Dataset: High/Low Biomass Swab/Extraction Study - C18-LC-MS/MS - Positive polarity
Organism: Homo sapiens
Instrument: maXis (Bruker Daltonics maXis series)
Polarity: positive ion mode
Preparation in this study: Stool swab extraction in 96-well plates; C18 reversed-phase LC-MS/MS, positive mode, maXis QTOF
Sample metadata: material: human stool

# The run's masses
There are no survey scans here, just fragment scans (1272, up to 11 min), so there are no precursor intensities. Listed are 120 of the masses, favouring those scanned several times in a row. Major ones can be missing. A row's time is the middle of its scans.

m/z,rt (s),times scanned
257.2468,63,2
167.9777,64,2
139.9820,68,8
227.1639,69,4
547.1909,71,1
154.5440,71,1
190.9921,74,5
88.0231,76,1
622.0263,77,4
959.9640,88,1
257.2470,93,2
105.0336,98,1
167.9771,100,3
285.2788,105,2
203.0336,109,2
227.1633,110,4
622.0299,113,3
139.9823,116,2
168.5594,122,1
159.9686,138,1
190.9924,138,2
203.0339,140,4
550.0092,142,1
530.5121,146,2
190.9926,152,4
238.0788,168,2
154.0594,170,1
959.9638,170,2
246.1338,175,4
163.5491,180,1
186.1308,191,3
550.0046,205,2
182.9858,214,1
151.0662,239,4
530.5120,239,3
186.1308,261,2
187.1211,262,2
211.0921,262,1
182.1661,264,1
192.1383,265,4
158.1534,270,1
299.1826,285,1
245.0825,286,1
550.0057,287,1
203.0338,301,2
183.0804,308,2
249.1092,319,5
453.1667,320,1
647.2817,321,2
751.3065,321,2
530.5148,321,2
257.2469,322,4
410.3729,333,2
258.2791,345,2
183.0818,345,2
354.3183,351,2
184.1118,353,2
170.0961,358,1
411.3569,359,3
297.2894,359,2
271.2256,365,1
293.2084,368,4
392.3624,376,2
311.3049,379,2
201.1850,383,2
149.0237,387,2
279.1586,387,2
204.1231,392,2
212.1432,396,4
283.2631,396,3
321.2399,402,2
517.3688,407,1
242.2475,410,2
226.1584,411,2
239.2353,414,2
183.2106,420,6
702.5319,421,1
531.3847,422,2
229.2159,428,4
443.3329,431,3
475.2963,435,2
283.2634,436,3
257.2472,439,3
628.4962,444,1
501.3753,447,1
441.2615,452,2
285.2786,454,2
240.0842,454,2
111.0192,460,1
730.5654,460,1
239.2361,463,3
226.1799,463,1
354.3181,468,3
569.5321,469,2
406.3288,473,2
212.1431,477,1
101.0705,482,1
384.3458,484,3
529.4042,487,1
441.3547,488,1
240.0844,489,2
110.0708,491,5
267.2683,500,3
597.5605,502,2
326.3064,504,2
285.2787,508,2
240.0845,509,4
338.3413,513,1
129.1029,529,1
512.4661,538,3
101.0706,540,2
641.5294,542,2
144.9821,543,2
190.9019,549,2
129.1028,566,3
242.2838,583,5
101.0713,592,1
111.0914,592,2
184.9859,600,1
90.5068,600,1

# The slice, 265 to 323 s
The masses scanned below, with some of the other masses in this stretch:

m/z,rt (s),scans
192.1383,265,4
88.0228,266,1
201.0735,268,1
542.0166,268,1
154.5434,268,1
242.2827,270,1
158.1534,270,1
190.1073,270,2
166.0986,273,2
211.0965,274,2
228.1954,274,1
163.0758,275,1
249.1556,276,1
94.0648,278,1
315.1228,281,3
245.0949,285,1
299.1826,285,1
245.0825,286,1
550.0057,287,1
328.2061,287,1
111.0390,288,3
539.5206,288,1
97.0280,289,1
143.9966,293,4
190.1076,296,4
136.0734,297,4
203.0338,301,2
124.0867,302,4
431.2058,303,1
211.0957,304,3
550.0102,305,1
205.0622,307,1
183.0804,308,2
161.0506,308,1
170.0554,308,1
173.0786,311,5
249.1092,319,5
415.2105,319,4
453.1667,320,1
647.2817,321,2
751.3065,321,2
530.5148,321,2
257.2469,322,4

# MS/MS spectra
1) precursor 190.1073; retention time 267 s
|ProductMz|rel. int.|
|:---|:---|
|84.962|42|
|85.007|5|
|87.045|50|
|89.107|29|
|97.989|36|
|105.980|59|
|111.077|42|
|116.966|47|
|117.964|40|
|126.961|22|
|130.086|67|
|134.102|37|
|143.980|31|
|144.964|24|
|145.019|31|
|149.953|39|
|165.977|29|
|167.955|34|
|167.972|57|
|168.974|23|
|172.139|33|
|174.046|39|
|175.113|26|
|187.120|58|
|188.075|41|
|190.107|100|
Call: Tentative composition C8H16NO4+. Some main peaks are unassigned, so the spectrum may be mixed.

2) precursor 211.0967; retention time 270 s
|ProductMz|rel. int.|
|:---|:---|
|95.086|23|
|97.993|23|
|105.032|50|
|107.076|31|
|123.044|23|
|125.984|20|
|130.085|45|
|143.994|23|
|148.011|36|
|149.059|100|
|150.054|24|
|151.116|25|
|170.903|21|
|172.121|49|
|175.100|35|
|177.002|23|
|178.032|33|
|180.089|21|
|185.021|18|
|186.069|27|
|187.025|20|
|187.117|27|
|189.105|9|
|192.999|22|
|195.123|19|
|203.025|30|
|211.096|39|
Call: Tentative composition C11H15O4+. Some main peaks are unassigned, so the spectrum may be mixed.

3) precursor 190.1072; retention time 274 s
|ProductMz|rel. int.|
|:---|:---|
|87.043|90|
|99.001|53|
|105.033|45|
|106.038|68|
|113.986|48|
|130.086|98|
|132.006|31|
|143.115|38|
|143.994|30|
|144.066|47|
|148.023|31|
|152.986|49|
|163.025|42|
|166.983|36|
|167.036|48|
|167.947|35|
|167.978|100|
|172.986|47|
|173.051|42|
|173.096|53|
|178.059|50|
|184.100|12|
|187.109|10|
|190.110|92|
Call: Tentative composition C8H16NO4+. This scan alone may not settle the call. Some main peaks are unassigned, so the spectrum may be mixed.

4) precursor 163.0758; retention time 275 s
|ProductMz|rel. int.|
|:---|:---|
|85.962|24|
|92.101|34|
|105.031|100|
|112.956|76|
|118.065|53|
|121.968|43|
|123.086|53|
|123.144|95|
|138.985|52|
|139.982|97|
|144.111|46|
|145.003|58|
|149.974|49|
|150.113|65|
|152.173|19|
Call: Tentative composition C10H11O2+. This scan alone may not settle the call. Some main peaks are unassigned, so the spectrum may be mixed.

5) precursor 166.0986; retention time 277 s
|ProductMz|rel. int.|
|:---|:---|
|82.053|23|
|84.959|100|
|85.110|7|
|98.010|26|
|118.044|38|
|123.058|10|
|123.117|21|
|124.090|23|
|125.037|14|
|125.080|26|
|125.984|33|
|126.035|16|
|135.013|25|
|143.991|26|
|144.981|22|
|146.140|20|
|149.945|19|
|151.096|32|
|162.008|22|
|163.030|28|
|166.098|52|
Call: Formula: undetermined. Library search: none.

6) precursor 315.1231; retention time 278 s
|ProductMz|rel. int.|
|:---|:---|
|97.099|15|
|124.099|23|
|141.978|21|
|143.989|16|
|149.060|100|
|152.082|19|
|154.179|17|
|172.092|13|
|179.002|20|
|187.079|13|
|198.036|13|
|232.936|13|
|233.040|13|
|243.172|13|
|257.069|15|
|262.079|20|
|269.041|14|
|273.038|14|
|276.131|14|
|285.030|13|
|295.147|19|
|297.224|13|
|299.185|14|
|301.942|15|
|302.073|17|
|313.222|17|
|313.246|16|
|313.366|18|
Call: Tentative composition C18H19O5+. Some main peaks are unassigned, so the spectrum may be mixed.

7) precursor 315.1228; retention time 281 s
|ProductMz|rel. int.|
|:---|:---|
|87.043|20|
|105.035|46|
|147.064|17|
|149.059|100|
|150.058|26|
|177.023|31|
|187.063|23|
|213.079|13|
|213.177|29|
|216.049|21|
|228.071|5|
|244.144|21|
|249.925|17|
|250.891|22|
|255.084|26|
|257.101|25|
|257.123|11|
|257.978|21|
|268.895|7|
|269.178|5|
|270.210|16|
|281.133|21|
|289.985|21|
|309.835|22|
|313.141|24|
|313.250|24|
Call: [M+H]+ of C18H18O5; a weak lead is Diethylene glycol dibenzoate, O=C(OCCOCCOC(=O)c1ccccc1)c1ccccc1 or something close to it. Some main peaks are unassigned, so the spectrum may be mixed.

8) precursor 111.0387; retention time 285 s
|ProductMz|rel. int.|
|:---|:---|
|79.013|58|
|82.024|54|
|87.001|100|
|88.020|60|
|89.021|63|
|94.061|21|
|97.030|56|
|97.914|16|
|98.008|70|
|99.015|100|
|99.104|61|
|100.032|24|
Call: Mass differences fit CH4O to 79.013. Formula: undetermined. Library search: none.

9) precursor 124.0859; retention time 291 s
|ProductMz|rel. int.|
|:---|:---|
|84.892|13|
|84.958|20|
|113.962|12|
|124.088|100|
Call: Tentative composition C6H10N3+. This scan alone may not settle the call.

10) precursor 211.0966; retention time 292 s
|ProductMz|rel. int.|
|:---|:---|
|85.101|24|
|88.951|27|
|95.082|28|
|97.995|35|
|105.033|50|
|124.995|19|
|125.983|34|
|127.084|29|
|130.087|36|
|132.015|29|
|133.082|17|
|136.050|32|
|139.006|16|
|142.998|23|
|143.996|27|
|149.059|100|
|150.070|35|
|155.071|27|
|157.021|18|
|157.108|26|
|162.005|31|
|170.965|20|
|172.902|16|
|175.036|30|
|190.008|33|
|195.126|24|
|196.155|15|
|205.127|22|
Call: Tentative composition C11H15O4+. Some main peaks are unassigned, so the spectrum may be mixed.

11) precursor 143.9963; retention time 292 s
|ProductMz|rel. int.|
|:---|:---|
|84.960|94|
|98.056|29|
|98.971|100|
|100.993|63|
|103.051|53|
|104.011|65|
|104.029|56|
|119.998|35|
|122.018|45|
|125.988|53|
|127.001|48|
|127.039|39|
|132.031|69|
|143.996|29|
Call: Likely inorganic or metal-containing ion. This scan alone may not settle the call.

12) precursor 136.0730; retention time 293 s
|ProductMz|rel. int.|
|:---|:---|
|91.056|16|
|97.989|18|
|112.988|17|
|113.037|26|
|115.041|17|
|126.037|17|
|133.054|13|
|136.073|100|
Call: Tentative composition C6H11NNaO+. This scan alone may not settle the call. Some main peaks are unassigned, so the spectrum may be mixed.

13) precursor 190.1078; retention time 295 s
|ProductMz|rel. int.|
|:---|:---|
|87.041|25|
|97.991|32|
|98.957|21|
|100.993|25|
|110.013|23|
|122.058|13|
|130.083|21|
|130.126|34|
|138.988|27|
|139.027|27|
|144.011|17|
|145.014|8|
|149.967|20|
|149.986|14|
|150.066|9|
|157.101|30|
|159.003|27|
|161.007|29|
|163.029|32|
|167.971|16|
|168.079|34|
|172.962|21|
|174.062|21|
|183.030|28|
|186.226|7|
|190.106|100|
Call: Tentative composition C8H16NO4+. This scan alone may not settle the call. Some main peaks are unassigned, so the spectrum may be mixed.

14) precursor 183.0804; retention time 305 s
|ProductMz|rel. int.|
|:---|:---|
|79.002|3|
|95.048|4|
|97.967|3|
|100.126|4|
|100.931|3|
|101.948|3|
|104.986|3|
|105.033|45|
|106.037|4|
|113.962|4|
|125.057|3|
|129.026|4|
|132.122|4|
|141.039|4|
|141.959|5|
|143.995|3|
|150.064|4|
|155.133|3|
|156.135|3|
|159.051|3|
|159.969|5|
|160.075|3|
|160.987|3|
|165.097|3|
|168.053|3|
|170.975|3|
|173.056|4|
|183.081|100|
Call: Tentatively Benzophenone, O=C(c1ccccc1)c1ccccc1 (C13H10O, [M+H]+). Class: Benzene and substituted derivatives.
Ranked candidates for C13H10O [M+H]+:
  Benzophenone, O=C(c1ccccc1)c1ccccc1 62%
  other 38%
Peak assignments:
  m/z 95.048 C6H7O+ (loss of C7H4)
  m/z 105.033 C7H5O+ (loss of C6H6)
  m/z 183.081 C13H11O+ (precursor)

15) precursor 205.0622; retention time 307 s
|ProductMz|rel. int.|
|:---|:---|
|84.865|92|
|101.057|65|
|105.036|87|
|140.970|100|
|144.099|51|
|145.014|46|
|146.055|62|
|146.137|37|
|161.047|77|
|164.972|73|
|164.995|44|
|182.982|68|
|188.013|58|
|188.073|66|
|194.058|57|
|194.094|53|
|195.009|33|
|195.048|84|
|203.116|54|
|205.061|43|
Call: Comes out with scan 14, and the two masses fit one molecule, C13H10O, as [M+H]+ there and [M+Na]+ here. That would make the ion C13H10NaO+.

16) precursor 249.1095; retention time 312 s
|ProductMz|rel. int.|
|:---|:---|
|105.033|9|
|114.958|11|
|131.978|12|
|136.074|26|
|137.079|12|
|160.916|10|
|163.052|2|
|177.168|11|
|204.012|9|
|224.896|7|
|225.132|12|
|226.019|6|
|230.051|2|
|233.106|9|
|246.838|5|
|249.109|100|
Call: Tentative composition C12H18NaO4+. This scan alone may not settle the call.

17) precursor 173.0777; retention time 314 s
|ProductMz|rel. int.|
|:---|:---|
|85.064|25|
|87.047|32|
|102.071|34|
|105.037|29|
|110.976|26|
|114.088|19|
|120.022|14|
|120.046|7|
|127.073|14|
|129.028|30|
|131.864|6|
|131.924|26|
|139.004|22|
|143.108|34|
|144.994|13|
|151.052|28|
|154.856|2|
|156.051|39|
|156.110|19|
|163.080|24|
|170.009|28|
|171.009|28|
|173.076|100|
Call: Mass differences fit NH3 to 156.051, CH2O2 to 127.073. Formula: undetermined. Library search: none.

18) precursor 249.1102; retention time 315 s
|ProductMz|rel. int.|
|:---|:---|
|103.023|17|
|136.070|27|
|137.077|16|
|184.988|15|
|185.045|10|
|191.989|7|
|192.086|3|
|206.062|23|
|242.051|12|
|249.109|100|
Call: Tentative composition C12H18NaO4+. This scan alone may not settle the call.

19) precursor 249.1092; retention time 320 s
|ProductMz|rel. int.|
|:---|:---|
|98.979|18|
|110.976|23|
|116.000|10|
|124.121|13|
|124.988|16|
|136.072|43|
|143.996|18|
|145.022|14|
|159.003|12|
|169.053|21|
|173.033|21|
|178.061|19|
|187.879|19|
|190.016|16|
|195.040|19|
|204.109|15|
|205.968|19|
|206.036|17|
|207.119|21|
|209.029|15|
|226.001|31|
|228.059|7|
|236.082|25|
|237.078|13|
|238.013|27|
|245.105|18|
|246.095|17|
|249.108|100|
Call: Tentative composition C12H18NaO4+. This scan alone may not settle the call. Some main peaks are unassigned, so the spectrum may be mixed.

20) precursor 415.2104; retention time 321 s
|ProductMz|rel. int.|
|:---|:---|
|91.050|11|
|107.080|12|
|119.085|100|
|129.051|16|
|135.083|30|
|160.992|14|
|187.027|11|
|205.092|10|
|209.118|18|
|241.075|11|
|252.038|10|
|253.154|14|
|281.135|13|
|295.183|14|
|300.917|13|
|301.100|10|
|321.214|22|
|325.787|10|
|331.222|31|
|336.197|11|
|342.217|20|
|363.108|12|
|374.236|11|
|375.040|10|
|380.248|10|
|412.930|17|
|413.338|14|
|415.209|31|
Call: Tentative composition C22H32NaO6+. Some main peaks are unassigned, so the spectrum may be mixed.

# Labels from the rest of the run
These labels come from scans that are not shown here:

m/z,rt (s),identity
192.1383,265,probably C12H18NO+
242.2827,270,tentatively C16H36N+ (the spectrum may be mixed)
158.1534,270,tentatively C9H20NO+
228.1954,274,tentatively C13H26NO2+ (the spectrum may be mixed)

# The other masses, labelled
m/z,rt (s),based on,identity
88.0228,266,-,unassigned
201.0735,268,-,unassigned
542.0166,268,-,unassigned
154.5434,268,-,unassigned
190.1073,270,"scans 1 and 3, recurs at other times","tentatively C8H16NO4+ (the spectrum may be mixed) (perhaps background, or a peak's tail)"
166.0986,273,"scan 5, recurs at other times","unassigned (perhaps background, or a peak's tail)"
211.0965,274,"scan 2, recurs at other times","tentatively C11H15O4+ (the spectrum may be mixed) (perhaps background, or a peak's tail)"
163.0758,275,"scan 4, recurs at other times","tentatively C10H11O2+ (the spectrum may be mixed) (perhaps background, or a peak's tail)"
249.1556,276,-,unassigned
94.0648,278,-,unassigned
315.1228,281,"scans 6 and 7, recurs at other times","tentatively Diethylene glycol dibenzoate or an isomer, C18H18O5 [M+H]+ (the spectrum may be mixed), usually a lab contaminant (perhaps background, or a peak's tail)"
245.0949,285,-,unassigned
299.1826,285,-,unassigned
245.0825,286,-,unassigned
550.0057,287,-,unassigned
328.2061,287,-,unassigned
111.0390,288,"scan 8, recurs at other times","unassigned (perhaps background, or a peak's tail)"
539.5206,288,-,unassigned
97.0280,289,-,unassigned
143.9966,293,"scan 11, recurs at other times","probably an inorganic or metal-containing ion (perhaps background, or a peak's tail)"
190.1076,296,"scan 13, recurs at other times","tentatively C8H16NO4+ (the spectrum may be mixed) (perhaps background, or a peak's tail)"
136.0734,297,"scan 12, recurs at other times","tentatively C6H11NNaO+ (the spectrum may be mixed) (perhaps background, or a peak's tail)"
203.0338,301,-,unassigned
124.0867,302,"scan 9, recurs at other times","tentatively C6H10N3+ (perhaps background, or a peak's tail)"
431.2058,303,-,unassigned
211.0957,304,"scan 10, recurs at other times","tentatively C11H15O4+ (the spectrum may be mixed) (perhaps background, or a peak's tail)"
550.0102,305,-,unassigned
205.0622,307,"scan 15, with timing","probably [M+Na]+ of the molecule that gives 183.0804 (tentatively Benzophenone), usually a lab contaminant"
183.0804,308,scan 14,"tentatively Benzophenone, C13H10O [M+H]+, usually a lab contaminant"
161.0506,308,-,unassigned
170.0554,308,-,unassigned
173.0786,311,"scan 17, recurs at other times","unassigned (perhaps background, or a peak's tail)"
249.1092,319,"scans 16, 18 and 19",tentatively C12H18NaO4+
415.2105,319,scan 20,tentatively C22H32NaO6+ (the spectrum may be mixed)
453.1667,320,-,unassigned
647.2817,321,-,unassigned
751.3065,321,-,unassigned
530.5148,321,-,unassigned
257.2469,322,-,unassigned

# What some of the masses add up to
- At 308 s, 2 masses probably come from one molecule, tentatively Benzophenone (C13H10O), usually a lab contaminant: 183.0804 [M+H]+ and 205.0622 [M+Na]+.